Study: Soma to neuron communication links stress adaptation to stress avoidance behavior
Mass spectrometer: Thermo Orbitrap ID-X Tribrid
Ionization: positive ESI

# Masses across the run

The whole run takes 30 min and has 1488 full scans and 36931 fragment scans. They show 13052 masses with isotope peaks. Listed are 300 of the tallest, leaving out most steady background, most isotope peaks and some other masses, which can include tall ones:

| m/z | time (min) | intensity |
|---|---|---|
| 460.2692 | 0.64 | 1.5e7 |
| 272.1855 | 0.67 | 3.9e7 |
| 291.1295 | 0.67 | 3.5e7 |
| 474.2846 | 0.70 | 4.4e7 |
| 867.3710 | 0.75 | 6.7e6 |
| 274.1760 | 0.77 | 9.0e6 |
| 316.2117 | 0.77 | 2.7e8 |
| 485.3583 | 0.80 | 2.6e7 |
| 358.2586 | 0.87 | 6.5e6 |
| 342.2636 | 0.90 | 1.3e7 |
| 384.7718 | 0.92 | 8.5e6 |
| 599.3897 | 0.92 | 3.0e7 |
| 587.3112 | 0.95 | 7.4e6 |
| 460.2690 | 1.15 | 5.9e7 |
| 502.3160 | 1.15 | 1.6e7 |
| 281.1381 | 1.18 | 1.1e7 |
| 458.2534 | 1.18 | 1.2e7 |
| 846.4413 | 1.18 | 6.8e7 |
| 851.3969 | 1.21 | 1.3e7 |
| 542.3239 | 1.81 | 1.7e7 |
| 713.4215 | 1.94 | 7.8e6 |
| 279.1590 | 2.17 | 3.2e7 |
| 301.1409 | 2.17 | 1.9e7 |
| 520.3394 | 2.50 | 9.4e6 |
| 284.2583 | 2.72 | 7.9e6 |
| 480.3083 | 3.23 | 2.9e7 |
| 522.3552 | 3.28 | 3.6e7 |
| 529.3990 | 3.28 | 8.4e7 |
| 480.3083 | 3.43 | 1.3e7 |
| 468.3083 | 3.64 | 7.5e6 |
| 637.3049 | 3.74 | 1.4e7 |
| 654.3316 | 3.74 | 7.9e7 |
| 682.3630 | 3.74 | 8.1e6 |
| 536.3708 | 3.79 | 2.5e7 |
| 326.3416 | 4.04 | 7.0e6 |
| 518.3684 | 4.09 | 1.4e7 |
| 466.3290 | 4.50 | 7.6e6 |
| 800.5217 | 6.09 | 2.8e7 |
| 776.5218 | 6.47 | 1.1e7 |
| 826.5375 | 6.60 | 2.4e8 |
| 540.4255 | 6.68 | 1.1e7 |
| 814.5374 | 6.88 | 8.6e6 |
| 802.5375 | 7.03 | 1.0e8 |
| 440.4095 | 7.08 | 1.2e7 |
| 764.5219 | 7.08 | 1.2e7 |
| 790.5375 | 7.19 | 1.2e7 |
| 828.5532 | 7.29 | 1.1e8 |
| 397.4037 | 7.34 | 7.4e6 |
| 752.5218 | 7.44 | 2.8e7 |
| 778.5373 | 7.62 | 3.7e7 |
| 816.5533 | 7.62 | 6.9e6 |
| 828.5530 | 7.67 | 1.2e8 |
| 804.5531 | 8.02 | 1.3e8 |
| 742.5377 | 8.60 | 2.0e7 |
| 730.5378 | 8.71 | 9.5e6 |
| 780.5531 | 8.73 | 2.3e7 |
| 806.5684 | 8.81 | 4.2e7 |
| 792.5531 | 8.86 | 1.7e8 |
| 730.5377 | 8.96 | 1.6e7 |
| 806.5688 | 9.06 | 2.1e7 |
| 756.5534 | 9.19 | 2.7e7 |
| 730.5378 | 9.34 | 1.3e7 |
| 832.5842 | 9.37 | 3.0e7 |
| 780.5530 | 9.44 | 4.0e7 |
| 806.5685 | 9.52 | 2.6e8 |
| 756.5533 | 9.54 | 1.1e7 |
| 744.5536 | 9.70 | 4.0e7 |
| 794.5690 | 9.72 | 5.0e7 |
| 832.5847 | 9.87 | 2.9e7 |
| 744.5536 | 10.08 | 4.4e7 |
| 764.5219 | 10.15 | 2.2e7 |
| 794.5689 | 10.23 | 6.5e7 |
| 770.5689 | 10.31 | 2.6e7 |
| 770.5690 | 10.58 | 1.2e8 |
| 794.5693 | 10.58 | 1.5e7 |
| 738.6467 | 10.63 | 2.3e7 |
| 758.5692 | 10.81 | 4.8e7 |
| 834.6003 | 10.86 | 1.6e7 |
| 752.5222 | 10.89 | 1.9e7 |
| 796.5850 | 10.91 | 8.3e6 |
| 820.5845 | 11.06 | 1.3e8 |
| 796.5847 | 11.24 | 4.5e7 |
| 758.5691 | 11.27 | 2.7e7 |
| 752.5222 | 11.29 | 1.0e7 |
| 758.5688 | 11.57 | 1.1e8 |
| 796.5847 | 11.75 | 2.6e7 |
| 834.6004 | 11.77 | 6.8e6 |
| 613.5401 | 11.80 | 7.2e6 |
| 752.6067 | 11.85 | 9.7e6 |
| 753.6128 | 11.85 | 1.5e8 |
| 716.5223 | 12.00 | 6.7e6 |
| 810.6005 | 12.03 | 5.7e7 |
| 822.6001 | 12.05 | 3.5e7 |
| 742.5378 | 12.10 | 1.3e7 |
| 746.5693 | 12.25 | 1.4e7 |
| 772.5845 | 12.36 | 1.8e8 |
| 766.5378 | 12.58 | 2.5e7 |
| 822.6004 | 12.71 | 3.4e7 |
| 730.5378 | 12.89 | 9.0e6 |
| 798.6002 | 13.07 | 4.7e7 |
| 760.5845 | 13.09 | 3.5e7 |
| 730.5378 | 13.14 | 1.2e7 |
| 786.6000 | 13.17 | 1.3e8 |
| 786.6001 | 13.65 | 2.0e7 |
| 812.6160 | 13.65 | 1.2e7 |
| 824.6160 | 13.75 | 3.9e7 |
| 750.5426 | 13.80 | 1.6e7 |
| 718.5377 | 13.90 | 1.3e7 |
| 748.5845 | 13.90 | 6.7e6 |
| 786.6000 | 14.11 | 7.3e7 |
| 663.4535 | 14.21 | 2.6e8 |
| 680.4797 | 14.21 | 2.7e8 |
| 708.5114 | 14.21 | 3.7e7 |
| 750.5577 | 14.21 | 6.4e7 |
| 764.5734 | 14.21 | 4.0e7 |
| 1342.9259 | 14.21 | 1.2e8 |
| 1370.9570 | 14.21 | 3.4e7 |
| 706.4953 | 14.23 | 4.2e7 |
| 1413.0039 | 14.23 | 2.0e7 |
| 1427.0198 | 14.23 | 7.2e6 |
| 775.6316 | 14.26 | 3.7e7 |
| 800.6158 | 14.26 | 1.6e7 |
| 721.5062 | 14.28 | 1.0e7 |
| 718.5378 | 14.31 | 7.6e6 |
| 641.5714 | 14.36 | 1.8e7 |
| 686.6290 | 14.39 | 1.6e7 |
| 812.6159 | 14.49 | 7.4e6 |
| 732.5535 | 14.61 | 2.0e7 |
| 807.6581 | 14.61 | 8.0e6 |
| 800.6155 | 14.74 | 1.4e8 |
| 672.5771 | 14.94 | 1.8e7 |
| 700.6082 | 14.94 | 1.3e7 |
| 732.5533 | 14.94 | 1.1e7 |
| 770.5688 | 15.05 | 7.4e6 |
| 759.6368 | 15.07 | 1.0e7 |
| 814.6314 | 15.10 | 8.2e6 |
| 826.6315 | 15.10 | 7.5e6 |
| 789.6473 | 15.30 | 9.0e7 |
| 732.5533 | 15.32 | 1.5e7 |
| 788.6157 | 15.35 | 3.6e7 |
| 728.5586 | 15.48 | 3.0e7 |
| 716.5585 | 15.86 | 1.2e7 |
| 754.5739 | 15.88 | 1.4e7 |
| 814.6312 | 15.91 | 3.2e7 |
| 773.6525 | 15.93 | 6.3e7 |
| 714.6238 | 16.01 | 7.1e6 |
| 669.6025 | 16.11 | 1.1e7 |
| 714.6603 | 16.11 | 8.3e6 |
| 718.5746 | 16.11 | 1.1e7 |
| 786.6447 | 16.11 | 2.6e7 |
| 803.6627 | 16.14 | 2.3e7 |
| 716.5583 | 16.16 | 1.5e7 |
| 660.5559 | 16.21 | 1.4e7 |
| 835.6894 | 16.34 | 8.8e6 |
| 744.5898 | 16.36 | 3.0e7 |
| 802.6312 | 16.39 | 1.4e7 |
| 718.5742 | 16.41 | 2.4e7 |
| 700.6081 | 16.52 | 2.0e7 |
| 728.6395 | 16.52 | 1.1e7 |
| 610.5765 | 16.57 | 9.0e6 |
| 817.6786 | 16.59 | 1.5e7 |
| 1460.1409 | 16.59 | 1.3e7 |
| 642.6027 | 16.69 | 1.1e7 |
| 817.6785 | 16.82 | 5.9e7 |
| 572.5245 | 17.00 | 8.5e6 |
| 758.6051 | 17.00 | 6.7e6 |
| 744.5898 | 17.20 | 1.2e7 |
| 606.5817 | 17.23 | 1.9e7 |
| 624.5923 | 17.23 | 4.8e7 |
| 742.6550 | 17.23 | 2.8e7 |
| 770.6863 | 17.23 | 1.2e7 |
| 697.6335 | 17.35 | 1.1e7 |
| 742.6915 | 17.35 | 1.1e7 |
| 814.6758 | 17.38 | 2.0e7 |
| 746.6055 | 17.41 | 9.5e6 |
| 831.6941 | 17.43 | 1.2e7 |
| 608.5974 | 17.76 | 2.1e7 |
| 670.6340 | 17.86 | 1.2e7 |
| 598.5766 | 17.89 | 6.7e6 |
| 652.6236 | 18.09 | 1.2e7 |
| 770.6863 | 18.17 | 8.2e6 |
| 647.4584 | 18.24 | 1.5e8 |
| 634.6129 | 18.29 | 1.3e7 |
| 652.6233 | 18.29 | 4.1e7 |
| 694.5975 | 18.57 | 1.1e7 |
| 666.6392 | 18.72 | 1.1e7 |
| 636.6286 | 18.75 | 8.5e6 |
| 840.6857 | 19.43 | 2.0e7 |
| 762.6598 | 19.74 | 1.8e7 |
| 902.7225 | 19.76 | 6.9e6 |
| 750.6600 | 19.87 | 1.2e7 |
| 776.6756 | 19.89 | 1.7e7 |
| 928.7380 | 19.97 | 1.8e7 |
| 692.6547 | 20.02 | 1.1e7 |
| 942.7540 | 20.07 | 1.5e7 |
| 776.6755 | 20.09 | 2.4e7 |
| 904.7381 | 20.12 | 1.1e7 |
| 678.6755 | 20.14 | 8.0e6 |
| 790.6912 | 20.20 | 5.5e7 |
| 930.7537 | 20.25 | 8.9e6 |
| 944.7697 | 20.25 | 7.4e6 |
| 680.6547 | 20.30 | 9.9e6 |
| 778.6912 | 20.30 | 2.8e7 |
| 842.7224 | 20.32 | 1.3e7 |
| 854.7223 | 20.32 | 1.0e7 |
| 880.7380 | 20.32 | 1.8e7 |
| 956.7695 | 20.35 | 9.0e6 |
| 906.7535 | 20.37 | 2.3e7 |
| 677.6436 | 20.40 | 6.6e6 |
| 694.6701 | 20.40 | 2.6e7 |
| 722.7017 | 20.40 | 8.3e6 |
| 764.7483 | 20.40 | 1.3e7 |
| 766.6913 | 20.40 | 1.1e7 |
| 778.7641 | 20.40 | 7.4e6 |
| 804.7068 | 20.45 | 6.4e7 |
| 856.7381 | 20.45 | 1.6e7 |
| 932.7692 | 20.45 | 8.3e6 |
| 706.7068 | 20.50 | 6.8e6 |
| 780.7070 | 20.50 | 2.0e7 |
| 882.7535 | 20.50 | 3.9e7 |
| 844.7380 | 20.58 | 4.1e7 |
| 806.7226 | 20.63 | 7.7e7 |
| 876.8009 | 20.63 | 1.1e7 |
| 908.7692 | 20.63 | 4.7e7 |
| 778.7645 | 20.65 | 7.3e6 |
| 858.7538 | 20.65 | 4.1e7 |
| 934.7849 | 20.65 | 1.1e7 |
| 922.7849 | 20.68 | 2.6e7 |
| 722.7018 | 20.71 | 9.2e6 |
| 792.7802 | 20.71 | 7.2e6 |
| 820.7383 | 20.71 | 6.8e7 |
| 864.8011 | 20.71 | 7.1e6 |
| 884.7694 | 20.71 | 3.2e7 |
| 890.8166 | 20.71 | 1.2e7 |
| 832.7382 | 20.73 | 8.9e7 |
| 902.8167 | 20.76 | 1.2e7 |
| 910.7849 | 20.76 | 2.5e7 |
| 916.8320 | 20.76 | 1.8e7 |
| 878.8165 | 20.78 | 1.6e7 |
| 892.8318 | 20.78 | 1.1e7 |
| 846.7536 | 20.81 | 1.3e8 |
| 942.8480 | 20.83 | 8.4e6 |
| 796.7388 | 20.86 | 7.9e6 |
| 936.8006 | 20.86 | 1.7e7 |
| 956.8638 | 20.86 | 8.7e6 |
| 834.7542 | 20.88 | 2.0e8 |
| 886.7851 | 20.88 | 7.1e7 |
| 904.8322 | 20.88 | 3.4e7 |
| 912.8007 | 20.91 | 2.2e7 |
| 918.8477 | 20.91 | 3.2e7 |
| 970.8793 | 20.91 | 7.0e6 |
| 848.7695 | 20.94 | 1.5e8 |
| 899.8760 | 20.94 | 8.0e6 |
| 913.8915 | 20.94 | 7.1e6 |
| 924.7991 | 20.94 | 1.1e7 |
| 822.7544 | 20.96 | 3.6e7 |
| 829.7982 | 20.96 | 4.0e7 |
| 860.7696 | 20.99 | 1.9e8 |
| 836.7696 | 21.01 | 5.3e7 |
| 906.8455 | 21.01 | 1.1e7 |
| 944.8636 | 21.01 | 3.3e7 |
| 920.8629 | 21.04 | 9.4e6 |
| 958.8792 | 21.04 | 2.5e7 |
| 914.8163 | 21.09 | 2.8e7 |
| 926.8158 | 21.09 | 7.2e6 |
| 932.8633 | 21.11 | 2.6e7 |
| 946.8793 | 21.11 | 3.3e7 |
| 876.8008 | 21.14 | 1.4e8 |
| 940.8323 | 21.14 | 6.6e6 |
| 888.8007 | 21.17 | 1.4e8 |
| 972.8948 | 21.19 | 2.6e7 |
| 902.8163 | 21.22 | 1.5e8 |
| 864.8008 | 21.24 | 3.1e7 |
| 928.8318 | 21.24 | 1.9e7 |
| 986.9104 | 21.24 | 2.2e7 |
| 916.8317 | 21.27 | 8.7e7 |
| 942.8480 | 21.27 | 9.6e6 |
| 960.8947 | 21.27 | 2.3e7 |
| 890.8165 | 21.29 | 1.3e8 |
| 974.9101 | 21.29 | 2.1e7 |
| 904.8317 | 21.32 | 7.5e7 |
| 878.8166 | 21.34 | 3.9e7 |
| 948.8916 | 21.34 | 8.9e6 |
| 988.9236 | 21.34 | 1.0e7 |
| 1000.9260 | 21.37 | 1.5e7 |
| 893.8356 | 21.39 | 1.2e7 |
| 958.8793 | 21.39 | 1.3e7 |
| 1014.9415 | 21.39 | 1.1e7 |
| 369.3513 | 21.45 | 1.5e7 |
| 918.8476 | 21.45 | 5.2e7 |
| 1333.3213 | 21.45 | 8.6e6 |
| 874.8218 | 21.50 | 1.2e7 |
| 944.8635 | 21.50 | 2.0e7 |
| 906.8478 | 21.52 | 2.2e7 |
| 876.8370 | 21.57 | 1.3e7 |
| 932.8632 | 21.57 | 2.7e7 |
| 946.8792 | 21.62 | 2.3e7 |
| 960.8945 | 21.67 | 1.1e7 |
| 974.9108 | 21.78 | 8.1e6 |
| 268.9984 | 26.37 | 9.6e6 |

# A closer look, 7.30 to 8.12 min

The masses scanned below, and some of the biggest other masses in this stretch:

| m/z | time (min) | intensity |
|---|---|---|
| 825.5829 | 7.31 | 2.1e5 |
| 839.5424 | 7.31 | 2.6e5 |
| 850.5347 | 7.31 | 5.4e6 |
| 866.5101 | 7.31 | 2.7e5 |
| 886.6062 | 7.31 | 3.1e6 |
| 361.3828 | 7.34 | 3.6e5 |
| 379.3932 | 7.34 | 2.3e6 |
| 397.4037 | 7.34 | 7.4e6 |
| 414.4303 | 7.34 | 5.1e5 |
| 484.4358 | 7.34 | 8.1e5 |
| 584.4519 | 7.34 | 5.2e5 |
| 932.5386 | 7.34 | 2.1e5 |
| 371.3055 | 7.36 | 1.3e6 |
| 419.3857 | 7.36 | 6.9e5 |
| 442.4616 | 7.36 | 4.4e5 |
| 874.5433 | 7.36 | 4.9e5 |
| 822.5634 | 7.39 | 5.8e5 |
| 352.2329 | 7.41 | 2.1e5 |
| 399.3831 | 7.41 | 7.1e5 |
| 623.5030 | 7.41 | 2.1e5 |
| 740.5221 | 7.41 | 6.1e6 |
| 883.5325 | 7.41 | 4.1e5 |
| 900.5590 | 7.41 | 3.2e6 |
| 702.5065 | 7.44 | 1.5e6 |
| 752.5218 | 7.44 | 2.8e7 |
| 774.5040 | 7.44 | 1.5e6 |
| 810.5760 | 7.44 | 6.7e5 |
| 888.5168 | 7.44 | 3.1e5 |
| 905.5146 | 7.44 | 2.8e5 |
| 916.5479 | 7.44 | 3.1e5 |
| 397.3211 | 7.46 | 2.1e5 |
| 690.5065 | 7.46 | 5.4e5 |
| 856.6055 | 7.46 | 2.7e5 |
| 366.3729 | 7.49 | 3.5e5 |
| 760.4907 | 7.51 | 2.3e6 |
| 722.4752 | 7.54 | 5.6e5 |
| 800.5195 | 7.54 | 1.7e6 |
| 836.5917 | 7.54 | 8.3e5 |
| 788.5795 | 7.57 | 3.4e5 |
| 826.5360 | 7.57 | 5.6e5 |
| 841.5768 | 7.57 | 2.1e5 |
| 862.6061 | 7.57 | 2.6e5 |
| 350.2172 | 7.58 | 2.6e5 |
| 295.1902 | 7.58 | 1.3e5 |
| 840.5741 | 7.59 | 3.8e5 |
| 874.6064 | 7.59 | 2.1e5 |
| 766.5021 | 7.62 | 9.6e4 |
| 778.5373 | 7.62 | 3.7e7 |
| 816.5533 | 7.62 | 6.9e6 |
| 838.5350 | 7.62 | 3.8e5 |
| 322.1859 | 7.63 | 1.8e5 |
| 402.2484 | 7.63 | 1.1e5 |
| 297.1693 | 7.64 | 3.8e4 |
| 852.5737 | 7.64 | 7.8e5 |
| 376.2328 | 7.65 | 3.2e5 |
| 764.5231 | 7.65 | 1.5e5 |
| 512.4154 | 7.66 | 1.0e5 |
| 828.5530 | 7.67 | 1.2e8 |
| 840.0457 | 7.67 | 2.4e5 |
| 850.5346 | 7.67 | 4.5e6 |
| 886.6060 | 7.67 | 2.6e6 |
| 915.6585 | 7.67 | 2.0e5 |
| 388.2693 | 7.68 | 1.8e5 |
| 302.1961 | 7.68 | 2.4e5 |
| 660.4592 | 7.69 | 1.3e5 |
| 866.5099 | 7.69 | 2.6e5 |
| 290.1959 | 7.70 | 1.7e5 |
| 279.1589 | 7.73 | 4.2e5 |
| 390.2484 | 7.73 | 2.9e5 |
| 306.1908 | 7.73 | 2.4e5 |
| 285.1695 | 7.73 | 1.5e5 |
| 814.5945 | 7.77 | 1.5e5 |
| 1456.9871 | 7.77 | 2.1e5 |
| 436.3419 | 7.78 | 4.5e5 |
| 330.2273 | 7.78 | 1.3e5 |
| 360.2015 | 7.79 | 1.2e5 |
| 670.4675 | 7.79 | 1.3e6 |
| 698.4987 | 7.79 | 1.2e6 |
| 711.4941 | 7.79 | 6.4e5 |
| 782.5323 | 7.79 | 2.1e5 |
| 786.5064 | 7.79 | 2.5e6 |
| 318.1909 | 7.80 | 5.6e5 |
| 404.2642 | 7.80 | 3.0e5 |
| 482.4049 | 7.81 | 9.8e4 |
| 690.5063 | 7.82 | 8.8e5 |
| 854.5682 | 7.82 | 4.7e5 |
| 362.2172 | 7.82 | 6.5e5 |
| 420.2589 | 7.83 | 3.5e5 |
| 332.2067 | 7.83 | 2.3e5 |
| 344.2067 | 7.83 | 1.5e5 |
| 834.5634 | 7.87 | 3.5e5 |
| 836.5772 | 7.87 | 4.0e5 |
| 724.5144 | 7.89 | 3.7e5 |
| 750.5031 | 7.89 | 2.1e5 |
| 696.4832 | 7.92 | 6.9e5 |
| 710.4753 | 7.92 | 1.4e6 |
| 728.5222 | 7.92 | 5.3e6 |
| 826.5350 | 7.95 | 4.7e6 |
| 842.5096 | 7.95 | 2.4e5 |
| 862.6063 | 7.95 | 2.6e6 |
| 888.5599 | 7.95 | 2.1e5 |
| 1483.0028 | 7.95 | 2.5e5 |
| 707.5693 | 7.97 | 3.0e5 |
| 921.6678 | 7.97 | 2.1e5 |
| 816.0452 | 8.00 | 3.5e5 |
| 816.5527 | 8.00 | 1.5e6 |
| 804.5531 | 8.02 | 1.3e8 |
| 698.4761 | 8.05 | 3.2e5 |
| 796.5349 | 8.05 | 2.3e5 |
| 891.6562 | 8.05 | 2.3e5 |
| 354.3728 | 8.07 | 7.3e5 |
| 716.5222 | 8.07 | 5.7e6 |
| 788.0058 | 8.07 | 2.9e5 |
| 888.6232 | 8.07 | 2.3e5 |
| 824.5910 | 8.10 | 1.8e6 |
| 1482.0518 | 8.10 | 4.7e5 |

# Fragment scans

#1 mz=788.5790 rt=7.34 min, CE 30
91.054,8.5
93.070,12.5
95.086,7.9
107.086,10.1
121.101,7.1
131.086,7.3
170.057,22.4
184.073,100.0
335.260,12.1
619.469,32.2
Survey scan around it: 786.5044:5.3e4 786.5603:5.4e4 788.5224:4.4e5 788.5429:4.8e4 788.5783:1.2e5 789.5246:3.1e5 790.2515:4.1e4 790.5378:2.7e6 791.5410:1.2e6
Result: Ion formula probably C43H83NO9P+. A better scan would help confirm this. The spectrum may be mixed.
Assigned peaks: m/z 91.054 C7H7+; m/z 93.070 C7H9+; m/z 95.086 C7H11+; m/z 107.086 C8H11+; m/z 121.101 C9H13+; m/z 131.086 C10H11+; m/z 170.057 C4H13NO4P+; m/z 184.073 C5H15NO4P+; m/z 335.260 C24H33N+•; m/z 619.469 C34H68O7P+

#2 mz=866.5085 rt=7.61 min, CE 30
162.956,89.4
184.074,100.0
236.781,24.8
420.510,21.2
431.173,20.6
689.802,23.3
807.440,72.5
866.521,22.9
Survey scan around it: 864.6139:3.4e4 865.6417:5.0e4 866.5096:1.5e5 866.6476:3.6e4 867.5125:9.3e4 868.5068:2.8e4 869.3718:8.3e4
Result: Probably PC 40:9, C48H78NO8P, as [M+K]+. This ion alone may not settle the call.
Assigned peaks: m/z 162.956 C2H5KO4P+; m/z 431.173 C22H33KO4P+

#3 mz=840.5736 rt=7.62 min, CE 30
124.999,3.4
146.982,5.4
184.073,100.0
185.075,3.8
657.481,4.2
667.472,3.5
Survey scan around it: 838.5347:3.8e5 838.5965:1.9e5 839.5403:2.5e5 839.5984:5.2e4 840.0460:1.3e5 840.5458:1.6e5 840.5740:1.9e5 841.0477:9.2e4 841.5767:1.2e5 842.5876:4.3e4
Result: Ion formula probably C46H83NO10P+. The spectrum may be mixed.
Chance of each structure for C46H83NO10P [M+H]+: 4% CCCCCC=CCC1OC1CCCCCCCC(=O)OC(COC(=O)CCCCCCCCCCc1oc(CCC)c(C)c1C)COP(=O)(O)OCC[N+](C)(C)C; 4% CCCCCC=CCC1OC1CCCCCCCC(=O)OC(COC(=O)CCCCCCCCc1oc(CCCCC)c(C)c1C)COP(=O)(O)OCC[N+](C)(C)C; 4% CCCCCC=CCC1OC1CCCCCCCC(=O)OCC(COP(=O)(O)OCC[N+](C)(C)C)OC(=O)CCCCCCCCCCc1oc(CCC)c(C)c1C; 3% CCCCCC1OC1CC=CCCCCCCCC(=O)OCC(COP(=O)(O)OCC[N+](C)(C)C)OC(=O)CCCCCCCCCCc1oc(CCC)c(C)c1C; 85% none of these
Assigned peaks: m/z 184.073 C5H15NO4P+

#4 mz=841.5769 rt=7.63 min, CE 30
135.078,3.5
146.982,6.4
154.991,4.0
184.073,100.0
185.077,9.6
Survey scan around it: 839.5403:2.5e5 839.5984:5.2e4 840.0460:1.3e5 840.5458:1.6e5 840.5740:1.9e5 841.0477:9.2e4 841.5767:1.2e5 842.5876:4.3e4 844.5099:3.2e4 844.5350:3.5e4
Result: Ion formula probably C46H83NO10P+. What was isolated is the M+1 isotope of that ion.

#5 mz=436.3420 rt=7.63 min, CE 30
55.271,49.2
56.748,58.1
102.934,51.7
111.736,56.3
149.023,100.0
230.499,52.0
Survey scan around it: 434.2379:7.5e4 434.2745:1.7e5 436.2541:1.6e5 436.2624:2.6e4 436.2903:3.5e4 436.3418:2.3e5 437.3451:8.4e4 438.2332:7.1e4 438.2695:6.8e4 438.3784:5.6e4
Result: Ion formula probably C26H46NO4+. A better scan would help confirm this. Much of the strong signal is not assigned to this ion.

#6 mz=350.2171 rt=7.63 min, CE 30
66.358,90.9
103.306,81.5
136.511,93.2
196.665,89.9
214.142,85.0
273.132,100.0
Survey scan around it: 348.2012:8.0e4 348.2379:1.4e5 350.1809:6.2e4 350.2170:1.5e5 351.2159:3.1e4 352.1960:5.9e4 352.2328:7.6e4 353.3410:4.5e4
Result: Ion formula probably C16H32NO7+. This ion alone may not settle the call. Much of the strong signal is not assigned to this ion.

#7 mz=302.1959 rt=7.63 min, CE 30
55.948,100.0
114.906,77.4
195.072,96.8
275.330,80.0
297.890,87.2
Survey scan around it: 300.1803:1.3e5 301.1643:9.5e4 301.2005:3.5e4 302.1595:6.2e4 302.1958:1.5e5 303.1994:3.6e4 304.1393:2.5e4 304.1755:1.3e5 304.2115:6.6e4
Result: Ion formula probably C15H28NO5+. A better scan would help confirm this. Much of the strong signal is not assigned to this ion.

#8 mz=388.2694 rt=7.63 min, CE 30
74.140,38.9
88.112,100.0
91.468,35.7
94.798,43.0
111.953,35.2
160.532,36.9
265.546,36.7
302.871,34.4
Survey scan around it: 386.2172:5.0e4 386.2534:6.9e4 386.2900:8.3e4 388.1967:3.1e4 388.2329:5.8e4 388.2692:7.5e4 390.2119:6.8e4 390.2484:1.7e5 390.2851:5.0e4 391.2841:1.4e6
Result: Ion formula probably C20H38NO6+. A better scan would help confirm this. Much of the strong signal is not assigned to this ion. The spectrum may be mixed.

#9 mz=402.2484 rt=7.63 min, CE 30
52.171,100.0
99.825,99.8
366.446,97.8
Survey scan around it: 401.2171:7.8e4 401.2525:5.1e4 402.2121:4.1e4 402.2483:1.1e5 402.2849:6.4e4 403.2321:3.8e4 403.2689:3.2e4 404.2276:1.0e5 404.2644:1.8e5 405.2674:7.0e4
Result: Ion formula probably C20H36NO7+. This ion alone may not settle the call. Much of the strong signal is not assigned to this ion.

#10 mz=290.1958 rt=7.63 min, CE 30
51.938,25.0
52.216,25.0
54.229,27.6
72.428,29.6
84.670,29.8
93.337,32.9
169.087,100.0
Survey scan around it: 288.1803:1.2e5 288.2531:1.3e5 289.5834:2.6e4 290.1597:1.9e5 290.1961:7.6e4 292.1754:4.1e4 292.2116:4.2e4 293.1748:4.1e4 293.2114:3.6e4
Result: Ion formula probably C14H28NO5+. A better scan would help confirm this. Much of the strong signal is not assigned to this ion. The spectrum may be mixed.

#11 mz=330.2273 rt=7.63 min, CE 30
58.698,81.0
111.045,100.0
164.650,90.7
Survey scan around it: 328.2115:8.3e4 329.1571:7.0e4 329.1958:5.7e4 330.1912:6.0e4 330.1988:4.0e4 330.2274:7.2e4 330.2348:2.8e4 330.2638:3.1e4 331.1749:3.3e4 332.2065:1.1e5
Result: Ion formula probably C17H32NO5+. A better scan would help confirm this. Much of the strong signal is not assigned to this ion. The spectrum may be mixed.

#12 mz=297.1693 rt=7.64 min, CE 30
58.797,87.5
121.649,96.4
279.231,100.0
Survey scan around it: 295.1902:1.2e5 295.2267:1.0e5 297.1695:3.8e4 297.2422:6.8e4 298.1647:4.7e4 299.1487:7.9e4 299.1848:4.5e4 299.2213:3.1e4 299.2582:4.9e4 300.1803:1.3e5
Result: Ion formula probably C16H25O5+. This ion alone may not settle the call. Much of the strong signal is not assigned to this ion. The spectrum may be mixed.

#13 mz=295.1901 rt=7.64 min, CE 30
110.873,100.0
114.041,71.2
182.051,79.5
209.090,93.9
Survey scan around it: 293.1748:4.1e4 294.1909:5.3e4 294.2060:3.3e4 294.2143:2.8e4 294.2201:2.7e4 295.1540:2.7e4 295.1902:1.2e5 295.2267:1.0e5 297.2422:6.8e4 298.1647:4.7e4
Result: Ion formula probably C17H27O4+. A better scan would help confirm this. Much of the strong signal is not assigned to this ion. The spectrum may be mixed.

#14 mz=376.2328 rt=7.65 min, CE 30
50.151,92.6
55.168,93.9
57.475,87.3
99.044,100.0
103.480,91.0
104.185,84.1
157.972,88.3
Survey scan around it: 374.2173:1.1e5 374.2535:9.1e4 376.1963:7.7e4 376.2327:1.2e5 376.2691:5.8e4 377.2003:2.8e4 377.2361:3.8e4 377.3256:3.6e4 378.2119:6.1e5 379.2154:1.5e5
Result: Ion formula probably C18H34NO7+. A better scan would help confirm this. Much of the strong signal is not assigned to this ion. The spectrum may be mixed.

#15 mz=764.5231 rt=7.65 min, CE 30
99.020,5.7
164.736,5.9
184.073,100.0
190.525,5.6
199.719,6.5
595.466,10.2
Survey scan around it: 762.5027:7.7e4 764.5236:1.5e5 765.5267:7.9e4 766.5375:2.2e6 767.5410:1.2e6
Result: Ion formula probably C43H75NO8P+. Likely class: Glycerophospholipids.
Assigned peaks: m/z 99.020 CH8O3P+; m/z 184.073 C5H15NO4P+

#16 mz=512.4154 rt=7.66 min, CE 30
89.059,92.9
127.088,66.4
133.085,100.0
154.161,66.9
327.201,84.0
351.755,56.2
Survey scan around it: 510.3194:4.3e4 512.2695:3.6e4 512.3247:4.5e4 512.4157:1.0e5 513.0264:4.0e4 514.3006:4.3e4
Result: C26H58NO8+; most likely C26H54O8 as [M+NH4]+. No structure assigned. Likely class: Organooxygen compounds. The spectrum may be mixed.
Assigned peaks: m/z 89.059 C4H9O2+; m/z 133.085 C6H13O3+; m/z 327.201 C14H31O8+

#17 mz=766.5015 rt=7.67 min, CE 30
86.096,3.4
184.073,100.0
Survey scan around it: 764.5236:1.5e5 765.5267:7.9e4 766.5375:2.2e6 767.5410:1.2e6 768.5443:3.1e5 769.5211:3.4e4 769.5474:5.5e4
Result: A weak lead: PC 34:6;O, C42H72NO9P, [M+H]+. The spectrum may be mixed.
Assigned peaks: m/z 184.073 C5H15NO4P+

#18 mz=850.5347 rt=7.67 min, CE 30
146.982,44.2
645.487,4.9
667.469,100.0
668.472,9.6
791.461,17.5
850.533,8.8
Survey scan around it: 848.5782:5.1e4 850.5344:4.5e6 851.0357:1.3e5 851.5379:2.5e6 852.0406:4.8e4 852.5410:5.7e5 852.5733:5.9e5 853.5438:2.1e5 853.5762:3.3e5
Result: Appears at about the same time as scan 2, and the two masses fit one molecule, C48H78NO8P, as [M+K]+ there and [M+Na]+ here. So this ion is probably C48H78NNaO8P+.
Assigned peaks: m/z 146.982 C2H5NaO4P+; m/z 645.487 C43H65O4+; m/z 791.461 C45H69NaO8P+ (loss of C3H9N); m/z 850.533 precursor

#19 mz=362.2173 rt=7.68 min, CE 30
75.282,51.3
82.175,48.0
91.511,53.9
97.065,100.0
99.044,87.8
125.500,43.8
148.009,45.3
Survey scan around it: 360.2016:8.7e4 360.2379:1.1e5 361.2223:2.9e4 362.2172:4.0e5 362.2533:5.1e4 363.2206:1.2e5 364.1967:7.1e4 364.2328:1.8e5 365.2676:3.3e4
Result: Ion formula probably C17H32NO7+. A better scan would help confirm this. Much of the strong signal is not assigned to this ion.

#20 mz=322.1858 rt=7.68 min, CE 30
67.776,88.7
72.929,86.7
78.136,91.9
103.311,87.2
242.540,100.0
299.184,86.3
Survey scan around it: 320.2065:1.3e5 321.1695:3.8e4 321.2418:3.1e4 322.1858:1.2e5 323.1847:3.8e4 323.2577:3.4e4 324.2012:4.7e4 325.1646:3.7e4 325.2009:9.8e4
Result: Ion formula probably C14H28NO7+. A better scan would help confirm this. Much of the strong signal is not assigned to this ion.

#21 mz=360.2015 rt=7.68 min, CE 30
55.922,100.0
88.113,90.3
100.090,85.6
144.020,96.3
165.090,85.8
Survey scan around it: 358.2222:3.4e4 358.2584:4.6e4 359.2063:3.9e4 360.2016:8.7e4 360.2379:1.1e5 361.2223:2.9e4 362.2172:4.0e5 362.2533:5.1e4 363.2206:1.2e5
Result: Ion formula probably C17H30NO7+. This ion alone may not settle the call. The spectrum may be mixed.
Assigned peaks: m/z 88.113 C5H14N+; m/z 165.090 C10H13O2+

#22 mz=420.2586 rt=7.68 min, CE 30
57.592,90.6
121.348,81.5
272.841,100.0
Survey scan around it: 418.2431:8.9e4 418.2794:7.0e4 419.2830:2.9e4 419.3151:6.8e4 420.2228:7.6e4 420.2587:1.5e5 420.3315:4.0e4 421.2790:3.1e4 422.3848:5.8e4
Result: Ion formula probably C20H38NO8+. A better scan would help confirm this. Much of the strong signal is not assigned to this ion.

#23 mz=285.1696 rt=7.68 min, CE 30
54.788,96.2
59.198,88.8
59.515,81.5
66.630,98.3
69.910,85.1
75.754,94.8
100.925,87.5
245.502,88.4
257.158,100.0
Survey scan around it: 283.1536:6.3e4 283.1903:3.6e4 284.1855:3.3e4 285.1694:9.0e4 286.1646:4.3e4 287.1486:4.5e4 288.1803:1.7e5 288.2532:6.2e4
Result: Ion formula probably C15H25O5+. This ion alone may not settle the call. Much of the strong signal is not assigned to this ion.

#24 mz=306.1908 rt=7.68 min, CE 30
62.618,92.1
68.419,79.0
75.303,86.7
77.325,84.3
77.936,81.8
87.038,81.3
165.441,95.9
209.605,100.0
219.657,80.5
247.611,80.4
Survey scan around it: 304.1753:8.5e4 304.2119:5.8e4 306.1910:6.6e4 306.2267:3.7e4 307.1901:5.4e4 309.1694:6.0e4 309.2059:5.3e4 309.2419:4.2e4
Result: Ion formula probably C14H28NO6+. A better scan would help confirm this. Much of the strong signal is not assigned to this ion.

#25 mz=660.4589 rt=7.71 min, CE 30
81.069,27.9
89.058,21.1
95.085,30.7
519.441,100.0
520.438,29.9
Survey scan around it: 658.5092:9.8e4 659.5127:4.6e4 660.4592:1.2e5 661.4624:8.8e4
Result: phosphatidylethanolamine; PE 30:2; C35H66NO8P; [M+H]+. Only the total of carbons and double bonds is known.
Assigned peaks: m/z 81.069 C6H9+; m/z 95.085 C7H11+; m/z 519.441 C33H59O4+

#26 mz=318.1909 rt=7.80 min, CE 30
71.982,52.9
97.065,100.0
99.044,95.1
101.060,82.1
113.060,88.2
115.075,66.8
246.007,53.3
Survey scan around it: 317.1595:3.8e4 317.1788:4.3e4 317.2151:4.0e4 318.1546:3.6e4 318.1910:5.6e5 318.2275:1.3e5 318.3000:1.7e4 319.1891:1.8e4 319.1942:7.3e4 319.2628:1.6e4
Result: Ion formula probably C15H28NO6+.
Assigned peaks: m/z 97.065 C6H9O+; m/z 99.044 C5H7O2+; m/z 101.060 C5H9O2+; m/z 113.060 C6H9O2+; m/z 115.075 C6H11O2+

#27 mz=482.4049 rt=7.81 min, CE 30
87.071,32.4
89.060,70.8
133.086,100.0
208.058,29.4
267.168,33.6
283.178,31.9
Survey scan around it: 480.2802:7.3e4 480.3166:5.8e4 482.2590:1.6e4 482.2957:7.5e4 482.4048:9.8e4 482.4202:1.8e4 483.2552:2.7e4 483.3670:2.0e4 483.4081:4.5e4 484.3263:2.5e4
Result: Composition C25H56NO7+; not identified further. Likely class: Organooxygen compounds. A better scan would help confirm this. The spectrum may be mixed.

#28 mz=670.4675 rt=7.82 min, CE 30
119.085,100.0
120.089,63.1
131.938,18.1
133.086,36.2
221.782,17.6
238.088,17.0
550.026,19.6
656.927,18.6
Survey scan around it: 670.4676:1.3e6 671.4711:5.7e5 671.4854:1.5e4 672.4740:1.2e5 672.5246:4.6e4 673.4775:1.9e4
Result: Ion formula probably C40H64NO7+. A better scan would help confirm this.

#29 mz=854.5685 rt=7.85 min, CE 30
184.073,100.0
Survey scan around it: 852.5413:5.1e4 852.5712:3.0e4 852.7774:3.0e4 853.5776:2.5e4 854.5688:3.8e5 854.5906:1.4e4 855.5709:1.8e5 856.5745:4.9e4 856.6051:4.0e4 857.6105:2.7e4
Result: Fragments are those of a phosphatidylcholine. Mass fits PC 42:10, C50H80NO8P, as [M+H]+.
Assigned peaks: m/z 184.073 C5H15NO4P+

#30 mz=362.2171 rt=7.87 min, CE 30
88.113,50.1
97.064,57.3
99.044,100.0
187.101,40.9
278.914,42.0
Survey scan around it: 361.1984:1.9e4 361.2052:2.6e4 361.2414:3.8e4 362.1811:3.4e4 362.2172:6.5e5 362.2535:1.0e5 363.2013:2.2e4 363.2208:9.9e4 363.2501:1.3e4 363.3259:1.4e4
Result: Ion formula probably C17H32NO7+.
Chance of each structure for C17H28O7 [M+NH4]+: 34% [6-oxo-6-(2-prop-2-enoyloxyethoxy)hexyl] 6-hydroxyhexanoate, C=CC(=O)OCCOC(=O)CCCCCOC(=O)CCCCCO; 66% none of these
Assigned peaks: m/z 97.064 C6H9O+; m/z 99.044 C5H7O2+

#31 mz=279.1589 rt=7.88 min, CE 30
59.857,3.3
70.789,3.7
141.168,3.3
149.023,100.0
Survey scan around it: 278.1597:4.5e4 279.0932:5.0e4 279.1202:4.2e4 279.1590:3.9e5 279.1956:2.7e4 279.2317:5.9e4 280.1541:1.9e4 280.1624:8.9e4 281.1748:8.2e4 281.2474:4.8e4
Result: Composition C16H23O4+; not identified further. Likely class: Benzene and substituted derivatives. A better scan would help confirm this.
Chance of each structure for C16H22O4 [M+H]+: 23% Dibutyl phthalate, CCCCOC(=O)c1ccccc1C(=O)OCCCC; 8% Diisobutyl phthalate, CC(C)COC(=O)c1ccccc1C(=O)OCC(C)C; 7% Octyl hydrogen phthalate, CCCCCCCCOC(=O)c1ccccc1C(=O)O; 3% MEHP, CCCCC(CC)COC(=O)c1ccccc1C(=O)O; 59% none of these
Assigned peaks: m/z 149.023 C8H5O3+

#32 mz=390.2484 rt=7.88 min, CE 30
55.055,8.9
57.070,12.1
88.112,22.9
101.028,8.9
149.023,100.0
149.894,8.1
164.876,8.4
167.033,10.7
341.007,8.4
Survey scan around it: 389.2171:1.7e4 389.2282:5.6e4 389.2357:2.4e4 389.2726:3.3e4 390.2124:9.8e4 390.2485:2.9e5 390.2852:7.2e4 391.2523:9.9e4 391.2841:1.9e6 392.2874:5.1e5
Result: Small ions: 88.112 C5H14N+, 57.070 C4H9+.

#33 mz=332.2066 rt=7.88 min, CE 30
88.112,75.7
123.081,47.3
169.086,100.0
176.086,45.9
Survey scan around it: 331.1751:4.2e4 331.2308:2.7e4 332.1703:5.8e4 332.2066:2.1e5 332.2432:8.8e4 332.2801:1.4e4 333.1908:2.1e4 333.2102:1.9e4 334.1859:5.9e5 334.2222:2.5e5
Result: Ion formula probably C16H30NO6+. A better scan would help confirm this.
Assigned peaks: m/z 88.112 C5H14N+; m/z 123.081 C8H11O+; m/z 169.086 C9H13O3+

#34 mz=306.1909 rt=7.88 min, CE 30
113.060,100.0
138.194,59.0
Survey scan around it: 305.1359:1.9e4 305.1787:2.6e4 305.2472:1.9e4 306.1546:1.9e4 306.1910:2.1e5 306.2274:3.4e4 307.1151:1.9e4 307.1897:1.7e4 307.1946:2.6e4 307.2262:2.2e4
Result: Ion formula probably C14H28NO6+. A better scan would help confirm this.
Assigned peaks: m/z 113.060 C6H9O2+

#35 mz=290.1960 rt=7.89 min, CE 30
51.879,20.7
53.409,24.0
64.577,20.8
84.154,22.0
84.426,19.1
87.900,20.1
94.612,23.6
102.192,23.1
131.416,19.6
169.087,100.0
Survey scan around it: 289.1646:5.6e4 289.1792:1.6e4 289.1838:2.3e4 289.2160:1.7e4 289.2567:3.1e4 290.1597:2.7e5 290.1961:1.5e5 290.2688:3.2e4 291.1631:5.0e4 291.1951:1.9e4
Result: Ion formula probably C14H28NO5+. A better scan would help confirm this. Much of the strong signal is not assigned to this ion. The spectrum may be mixed.

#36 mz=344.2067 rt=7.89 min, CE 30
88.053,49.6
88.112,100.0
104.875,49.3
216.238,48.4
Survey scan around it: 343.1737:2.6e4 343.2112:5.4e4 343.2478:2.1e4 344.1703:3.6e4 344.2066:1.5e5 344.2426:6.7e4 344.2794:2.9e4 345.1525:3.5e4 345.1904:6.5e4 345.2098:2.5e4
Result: Ion formula probably C17H30NO6+. This ion alone may not settle the call.

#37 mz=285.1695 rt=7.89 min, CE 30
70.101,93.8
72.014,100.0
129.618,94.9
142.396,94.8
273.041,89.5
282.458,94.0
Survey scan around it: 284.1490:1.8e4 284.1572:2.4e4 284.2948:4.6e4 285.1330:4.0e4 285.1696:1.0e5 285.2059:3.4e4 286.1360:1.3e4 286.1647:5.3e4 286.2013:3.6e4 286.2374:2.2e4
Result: Ion formula probably C15H25O5+. This ion alone may not settle the call. Much of the strong signal is not assigned to this ion.

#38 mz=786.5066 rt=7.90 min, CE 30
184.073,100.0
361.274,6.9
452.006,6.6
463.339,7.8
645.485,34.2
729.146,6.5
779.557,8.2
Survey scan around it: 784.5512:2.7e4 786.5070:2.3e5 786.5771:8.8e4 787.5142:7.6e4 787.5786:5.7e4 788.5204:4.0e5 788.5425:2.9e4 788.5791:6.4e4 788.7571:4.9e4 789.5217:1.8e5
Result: Composition C43H74NNaO8P+; not identified further. Likely class: Glycerophospholipids. This ion alone may not settle the call.
Assigned peaks: m/z 463.339 C26H48NaO5+

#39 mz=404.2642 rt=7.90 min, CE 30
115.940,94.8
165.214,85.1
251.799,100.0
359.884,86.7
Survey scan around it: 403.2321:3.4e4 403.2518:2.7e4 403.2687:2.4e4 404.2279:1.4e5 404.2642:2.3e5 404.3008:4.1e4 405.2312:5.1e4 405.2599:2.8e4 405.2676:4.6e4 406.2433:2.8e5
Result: Ion formula probably C20H38NO7+. A better scan would help confirm this. Much of the strong signal is not assigned to this ion.

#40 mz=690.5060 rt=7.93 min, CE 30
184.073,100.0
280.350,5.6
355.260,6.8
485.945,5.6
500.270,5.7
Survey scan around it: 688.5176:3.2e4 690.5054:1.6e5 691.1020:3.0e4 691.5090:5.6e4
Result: Lipid: PC 29:1 (C37H72NO8P, [M+H]+).
Assigned peaks: m/z 184.073 C5H15NO4P+; m/z 355.260 C17H40O5P+

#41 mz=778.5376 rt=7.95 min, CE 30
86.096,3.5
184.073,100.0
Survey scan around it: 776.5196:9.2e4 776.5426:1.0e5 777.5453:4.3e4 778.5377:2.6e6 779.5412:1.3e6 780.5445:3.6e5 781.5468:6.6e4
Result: C44H77NO8P+; most likely C44H76NO8P as [M+H]+. No structure assigned. Likely class: Glycerophospholipids.
Assigned peaks: m/z 184.073 C5H15NO4P+

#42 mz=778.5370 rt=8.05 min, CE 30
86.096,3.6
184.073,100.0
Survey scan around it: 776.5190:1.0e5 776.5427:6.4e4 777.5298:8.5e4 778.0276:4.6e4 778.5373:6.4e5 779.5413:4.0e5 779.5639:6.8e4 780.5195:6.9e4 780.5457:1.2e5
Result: Level 3: PC 36:6 | C44H76NO8P | [M+H]+.
Assigned peaks: m/z 184.073 C5H15NO4P+

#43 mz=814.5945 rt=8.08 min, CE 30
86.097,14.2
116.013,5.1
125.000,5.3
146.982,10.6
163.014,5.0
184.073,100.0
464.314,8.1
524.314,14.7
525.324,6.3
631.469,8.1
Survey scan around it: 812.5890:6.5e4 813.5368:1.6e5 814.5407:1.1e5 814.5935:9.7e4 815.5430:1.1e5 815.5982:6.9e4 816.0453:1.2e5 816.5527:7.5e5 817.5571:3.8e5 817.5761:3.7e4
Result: Ion formula probably C45H85NO9P+. Likely class: Glycerophospholipids. The spectrum may be mixed.
Assigned peaks: m/z 86.097 C5H12N+; m/z 125.000 C2H6O4P+; m/z 184.073 C5H15NO4P+; m/z 631.469 C35H68O7P+

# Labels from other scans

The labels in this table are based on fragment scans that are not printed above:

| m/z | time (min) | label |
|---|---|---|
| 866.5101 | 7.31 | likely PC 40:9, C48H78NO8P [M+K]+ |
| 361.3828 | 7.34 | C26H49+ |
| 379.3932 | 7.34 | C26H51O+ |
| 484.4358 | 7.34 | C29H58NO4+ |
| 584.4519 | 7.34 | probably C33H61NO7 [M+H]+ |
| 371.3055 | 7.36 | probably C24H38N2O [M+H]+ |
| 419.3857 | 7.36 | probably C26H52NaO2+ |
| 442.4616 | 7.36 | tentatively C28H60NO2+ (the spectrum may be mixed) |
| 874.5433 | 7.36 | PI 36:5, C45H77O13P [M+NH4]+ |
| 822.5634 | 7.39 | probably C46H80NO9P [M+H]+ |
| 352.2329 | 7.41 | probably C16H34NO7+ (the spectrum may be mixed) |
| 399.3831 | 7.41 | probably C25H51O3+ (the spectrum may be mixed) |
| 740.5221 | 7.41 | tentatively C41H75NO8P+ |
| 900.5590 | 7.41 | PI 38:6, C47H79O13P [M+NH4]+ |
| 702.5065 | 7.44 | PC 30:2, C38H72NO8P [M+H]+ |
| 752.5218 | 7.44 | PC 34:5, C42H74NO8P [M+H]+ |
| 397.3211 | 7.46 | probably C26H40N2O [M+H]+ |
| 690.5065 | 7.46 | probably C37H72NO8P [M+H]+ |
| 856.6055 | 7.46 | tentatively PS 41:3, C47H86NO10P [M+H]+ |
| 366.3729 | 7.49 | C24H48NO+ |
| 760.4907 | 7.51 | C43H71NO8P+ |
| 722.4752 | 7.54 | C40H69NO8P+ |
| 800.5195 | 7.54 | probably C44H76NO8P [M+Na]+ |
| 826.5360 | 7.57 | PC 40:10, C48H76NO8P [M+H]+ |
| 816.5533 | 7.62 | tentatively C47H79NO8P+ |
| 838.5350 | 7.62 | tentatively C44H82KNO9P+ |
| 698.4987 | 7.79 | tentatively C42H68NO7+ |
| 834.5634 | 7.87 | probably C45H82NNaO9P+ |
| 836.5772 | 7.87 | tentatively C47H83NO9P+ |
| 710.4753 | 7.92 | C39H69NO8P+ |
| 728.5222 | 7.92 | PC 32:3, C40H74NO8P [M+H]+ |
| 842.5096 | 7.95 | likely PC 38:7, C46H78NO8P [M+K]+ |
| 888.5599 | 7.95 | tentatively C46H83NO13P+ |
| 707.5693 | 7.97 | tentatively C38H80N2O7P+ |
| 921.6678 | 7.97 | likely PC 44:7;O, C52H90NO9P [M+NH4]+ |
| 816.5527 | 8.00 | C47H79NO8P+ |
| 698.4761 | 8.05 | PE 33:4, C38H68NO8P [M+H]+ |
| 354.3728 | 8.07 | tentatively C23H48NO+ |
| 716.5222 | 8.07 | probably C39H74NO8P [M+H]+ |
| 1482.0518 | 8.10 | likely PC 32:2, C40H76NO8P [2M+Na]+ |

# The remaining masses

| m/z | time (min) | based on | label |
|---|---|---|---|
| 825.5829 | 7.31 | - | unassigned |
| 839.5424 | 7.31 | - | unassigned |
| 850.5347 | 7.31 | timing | probably [M+Na]+ of the molecule that gives 866.5101 (likely PC 40:9) |
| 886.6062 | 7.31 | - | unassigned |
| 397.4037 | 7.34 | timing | probably [M+H]+ of the molecule that gives 419.3857 (C26H52O2) |
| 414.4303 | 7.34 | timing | probably [M+NH4]+ of the molecule that gives 419.3857 (C26H52O2) |
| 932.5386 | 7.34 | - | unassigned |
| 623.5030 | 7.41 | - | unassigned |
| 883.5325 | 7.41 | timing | probably [M+H]+ of the molecule that gives 900.5590 (PI 38:6) |
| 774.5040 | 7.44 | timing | probably [M+Na]+ of the molecule that gives 752.5218 (PC 34:5) |
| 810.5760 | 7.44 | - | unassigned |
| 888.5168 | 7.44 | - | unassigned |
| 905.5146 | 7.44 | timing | probably [M+Na]+ of the molecule that gives 900.5590 (PI 38:6) |
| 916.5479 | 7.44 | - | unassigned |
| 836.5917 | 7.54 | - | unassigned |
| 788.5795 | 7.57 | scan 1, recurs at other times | tentatively C43H83NO9P+ (the spectrum may be mixed) (perhaps background, or a peak's tail) |
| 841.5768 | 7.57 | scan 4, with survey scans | probably an isotope peak of 840.5741 |
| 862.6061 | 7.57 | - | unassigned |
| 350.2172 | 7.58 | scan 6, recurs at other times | tentatively C16H32NO7+ (the spectrum may be mixed) (perhaps background, or a peak's tail) |
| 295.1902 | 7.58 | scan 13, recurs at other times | tentatively C17H27O4+ (the spectrum may be mixed) (perhaps background, or a peak's tail) |
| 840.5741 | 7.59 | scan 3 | tentatively C46H83NO10P+ (the spectrum may be mixed) |
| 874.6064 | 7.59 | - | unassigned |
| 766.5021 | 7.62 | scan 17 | tentatively PC 34:6;O, C42H72NO9P [M+H]+ (the spectrum may be mixed) |
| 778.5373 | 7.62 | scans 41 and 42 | PC 36:6, C44H76NO8P [M+H]+ |
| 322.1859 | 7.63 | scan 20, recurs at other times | tentatively C14H28NO7+ (the spectrum may be mixed) (perhaps background, or a peak's tail) |
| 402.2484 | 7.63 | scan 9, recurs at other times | tentatively C20H36NO7+ (the spectrum may be mixed) (perhaps background, or a peak's tail) |
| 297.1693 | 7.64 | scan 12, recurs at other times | tentatively C16H25O5+ (the spectrum may be mixed) (perhaps background, or a peak's tail) |
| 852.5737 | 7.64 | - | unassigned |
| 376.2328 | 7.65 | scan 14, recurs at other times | tentatively C18H34NO7+ (the spectrum may be mixed) (perhaps background, or a peak's tail) |
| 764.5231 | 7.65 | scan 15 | tentatively C43H75NO8P+ |
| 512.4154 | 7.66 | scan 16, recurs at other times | probably C26H54O8 [M+NH4]+ (the spectrum may be mixed) (perhaps background, or a peak's tail) |
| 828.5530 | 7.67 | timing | probably [M+H]+ of the molecule that gives 866.5099 (likely PC 40:9) |
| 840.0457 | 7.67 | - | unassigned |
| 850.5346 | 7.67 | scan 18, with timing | probably [M+Na]+ of the molecule that gives 866.5099 (likely PC 40:9) |
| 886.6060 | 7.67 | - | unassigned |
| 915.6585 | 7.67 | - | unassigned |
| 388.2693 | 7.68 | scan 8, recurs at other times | tentatively C20H38NO6+ (the spectrum may be mixed) (perhaps background, or a peak's tail) |
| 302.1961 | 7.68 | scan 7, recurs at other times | tentatively C15H28NO5+ (the spectrum may be mixed) (perhaps background, or a peak's tail) |
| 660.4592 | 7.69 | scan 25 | PE 30:2, C35H66NO8P [M+H]+ |
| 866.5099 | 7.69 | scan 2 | likely PC 40:9, C48H78NO8P [M+K]+ |
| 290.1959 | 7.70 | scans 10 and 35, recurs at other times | tentatively C14H28NO5+ (the spectrum may be mixed) (perhaps background, or a peak's tail) |
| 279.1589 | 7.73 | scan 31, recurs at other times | probably C16H23O4+ (perhaps background, or a peak's tail) |
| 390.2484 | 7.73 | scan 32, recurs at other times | unassigned (perhaps background, or a peak's tail) |
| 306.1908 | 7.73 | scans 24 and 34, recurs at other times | tentatively C14H28NO6+ (the spectrum may be mixed) (perhaps background, or a peak's tail) |
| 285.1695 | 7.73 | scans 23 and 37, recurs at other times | tentatively C15H25O5+ (the spectrum may be mixed) (perhaps background, or a peak's tail) |
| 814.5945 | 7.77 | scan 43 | tentatively C45H85NO9P+ (the spectrum may be mixed) |
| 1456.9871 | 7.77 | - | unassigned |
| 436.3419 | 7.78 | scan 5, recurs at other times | tentatively C26H46NO4+ (the spectrum may be mixed) (perhaps background, or a peak's tail) |
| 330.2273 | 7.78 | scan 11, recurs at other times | tentatively C17H32NO5+ (the spectrum may be mixed) (perhaps background, or a peak's tail) |
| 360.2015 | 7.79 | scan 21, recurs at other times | tentatively C17H30NO7+ (the spectrum may be mixed) (perhaps background, or a peak's tail) |
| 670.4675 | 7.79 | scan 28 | tentatively C40H64NO7+ |
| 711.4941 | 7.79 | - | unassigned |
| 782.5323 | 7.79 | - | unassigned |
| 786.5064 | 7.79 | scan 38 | probably C43H74NNaO8P+ |
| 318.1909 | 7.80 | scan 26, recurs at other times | tentatively C15H28NO6+ (perhaps background, or a peak's tail) |
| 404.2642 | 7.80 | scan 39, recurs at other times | tentatively C20H38NO7+ (the spectrum may be mixed) (perhaps background, or a peak's tail) |
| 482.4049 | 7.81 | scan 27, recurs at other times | probably C25H56NO7+ (the spectrum may be mixed) (perhaps background, or a peak's tail) |
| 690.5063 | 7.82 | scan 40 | PC 29:1, C37H72NO8P [M+H]+ |
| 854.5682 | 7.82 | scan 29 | PC 42:10, C50H80NO8P [M+H]+ |
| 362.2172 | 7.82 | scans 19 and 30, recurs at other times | tentatively C17H32NO7+ (the spectrum may be mixed) (perhaps background, or a peak's tail) |
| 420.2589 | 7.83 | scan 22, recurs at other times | tentatively C20H38NO8+ (the spectrum may be mixed) (perhaps background, or a peak's tail) |
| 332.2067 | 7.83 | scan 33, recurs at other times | tentatively C16H30NO6+ (perhaps background, or a peak's tail) |
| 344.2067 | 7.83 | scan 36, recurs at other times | tentatively C17H30NO6+ (perhaps background, or a peak's tail) |
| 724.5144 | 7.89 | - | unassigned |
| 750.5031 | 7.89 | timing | probably [M+Na]+ of the molecule that gives 728.5222 (PC 32:3) |
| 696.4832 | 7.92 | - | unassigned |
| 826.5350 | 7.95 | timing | probably [M+Na]+ of the molecule that gives 842.5096 (likely PC 38:7) |
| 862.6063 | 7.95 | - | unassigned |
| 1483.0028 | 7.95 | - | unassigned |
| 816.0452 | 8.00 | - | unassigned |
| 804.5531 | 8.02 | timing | probably [M+H]+ of the molecule that gives 842.5096 (likely PC 38:7) |
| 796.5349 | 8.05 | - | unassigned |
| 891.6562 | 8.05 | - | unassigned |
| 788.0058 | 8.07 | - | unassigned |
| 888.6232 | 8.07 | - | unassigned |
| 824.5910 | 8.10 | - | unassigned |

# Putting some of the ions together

- At 7.31 min, 2 masses probably come from one molecule, likely PC 40:9 (C48H78NO8P): 866.5101 [M+K]+ and 850.5347 [M+Na]+.
- At 7.36 min, 3 masses probably come from one molecule, C26H52O2: 419.3857 [M+Na]+, 397.4037 [M+H]+ and 414.4303 [M+NH4]+.
- At 7.41 min, 3 masses probably come from one molecule, PI 38:6 (C47H79O13P): 900.5590 [M+NH4]+, 883.5325 [M+H]+ and 905.5146 [M+Na]+.
- At 7.44 min, 2 masses probably come from one molecule, PC 34:5 (C42H74NO8P): 752.5218 [M+H]+ and 774.5040 [M+Na]+.
- At 7.69 min, 3 masses probably come from one molecule, likely PC 40:9 (C48H78NO8P): 866.5099 [M+K]+, 828.5530 [M+H]+ and 850.5346 [M+Na]+.
- At 7.92 min, 2 masses probably come from one molecule, PC 32:3 (C40H74NO8P): 728.5222 [M+H]+ and 750.5031 [M+Na]+.
- At 7.95 min, 3 masses probably come from one molecule, likely PC 38:7 (C46H78NO8P): 842.5096 [M+K]+, 804.5531 [M+H]+ and 826.5350 [M+Na]+.